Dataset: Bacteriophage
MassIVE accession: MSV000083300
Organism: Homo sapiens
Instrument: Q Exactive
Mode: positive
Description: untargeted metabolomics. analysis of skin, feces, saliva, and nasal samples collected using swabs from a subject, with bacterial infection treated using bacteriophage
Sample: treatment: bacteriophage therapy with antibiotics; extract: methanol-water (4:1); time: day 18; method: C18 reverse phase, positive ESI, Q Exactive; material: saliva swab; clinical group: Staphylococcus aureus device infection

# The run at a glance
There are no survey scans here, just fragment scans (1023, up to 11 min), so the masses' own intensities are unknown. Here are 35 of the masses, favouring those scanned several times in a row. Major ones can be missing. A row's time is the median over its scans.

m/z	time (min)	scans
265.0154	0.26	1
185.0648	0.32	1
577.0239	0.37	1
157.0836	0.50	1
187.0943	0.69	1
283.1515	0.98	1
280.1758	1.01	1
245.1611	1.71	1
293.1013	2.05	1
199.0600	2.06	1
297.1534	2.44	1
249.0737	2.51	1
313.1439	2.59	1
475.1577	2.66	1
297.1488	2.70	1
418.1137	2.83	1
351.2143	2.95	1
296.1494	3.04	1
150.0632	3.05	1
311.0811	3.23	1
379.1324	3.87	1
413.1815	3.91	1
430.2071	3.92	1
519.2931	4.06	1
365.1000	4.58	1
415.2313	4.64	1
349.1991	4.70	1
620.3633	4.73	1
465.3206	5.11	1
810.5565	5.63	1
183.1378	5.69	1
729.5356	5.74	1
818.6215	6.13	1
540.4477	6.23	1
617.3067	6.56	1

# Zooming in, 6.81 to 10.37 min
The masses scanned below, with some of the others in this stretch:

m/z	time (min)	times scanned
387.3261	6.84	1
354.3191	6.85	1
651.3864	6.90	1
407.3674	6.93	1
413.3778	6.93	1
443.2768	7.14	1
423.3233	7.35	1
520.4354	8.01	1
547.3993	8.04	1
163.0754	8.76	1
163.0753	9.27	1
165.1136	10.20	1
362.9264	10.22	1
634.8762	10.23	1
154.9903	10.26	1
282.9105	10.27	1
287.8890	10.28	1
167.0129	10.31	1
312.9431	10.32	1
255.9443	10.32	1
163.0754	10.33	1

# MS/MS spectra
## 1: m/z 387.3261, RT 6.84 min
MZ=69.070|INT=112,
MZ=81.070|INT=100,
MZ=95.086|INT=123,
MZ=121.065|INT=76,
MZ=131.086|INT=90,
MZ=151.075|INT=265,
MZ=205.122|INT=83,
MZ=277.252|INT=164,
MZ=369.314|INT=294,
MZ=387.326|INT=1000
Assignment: Composition C26H43O2+; not identified further. Confidence 0.97.
Peak formulas, by exact mass:
  m/z 387.326 precursor
  m/z 277.252 C19H33O+
  m/z 205.122 C13H17O2+
  m/z 151.075 C9H11O2+
  m/z 131.086 C10H11+
  m/z 121.065 C8H9O+
  m/z 95.086 C7H11+
  m/z 81.070 C6H9+
  m/z 69.070 C5H9+

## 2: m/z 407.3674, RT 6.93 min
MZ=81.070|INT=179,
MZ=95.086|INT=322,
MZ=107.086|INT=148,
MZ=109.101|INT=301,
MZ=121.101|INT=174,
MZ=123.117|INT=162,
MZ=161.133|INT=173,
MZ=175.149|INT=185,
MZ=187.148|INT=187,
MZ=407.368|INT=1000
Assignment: Composition C30H47+; not identified further. Confidence 0.97.
Peak formulas, by exact mass:
  m/z 407.368 precursor
  m/z 187.148 C14H19+
  m/z 175.149 C13H19+
  m/z 161.133 C12H17+
  m/z 123.117 C9H15+
  m/z 121.101 C9H13+
  m/z 109.101 C8H13+
  m/z 107.086 C8H11+
  m/z 95.086 C7H11+
  m/z 81.070 C6H9+

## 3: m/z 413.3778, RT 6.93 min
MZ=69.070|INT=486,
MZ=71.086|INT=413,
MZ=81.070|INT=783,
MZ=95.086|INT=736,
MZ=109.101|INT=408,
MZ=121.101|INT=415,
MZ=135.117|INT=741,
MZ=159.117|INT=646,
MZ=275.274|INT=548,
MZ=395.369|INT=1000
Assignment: Low-mass fragments fit 159.117 C12H15+, 135.117 C10H15+, 121.101 C9H13+, 109.101 C8H13+, 95.086 C7H11+, 81.070 C6H9+, 71.086 C5H11+, 69.070 C5H9+. No confident formula. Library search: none.

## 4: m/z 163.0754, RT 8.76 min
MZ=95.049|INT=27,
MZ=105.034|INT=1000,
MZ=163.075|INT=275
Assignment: Composition C10H11O2+; not identified further. Confidence 1.00.
Peak formulas, by exact mass:
  m/z 163.075 precursor
  m/z 105.034 C7H5O+
Structure candidates for C10H10O2 [M+H]+, most likely first:
  Allyl benzoate, C=CCOC(=O)c1ccccc1 29%
  Benzoylacetone, CC(=O)CC(=O)c1ccccc1 5%
  something else 66%

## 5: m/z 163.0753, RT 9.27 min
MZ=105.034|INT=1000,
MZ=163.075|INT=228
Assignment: C10H11O2+; most likely C10H10O2 as [M+H]+. No structure assigned. Confidence 0.91.
Peak formulas, by exact mass:
  m/z 163.075 precursor
  m/z 105.034 C7H5O+

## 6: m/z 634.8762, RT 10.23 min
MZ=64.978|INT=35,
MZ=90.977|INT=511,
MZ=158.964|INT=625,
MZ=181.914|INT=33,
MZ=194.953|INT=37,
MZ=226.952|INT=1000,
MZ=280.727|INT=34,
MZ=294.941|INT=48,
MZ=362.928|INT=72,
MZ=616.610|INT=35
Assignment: Reads as salt cluster ion. Confidence 0.80.

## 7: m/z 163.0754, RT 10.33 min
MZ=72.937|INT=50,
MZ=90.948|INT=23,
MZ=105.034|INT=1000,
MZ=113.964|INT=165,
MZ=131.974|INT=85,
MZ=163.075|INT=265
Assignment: Composition C10H11O2+; not identified further. Confidence 0.92.
Peak formulas, by exact mass:
  m/z 163.075 precursor
  m/z 105.034 C7H5O+

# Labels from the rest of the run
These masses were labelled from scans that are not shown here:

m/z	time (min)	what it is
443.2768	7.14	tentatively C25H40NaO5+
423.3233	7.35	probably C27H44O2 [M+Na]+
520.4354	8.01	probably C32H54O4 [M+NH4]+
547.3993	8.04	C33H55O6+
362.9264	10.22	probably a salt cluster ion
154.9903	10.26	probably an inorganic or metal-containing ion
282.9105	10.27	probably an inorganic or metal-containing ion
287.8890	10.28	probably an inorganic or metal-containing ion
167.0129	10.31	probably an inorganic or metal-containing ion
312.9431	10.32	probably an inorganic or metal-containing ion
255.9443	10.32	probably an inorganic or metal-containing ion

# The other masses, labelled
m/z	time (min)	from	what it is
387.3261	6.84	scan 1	C26H43O2+
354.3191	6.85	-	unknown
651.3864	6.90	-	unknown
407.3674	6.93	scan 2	C30H47+
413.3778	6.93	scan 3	unknown
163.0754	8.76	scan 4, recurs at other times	C10H11O2+ (perhaps background, or a peak's tail)
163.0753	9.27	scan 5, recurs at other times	probably C10H10O2 [M+H]+ (perhaps background, or a peak's tail)
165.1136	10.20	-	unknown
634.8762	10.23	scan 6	probably a salt cluster ion
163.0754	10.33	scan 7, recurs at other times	C10H11O2+ (perhaps background, or a peak's tail)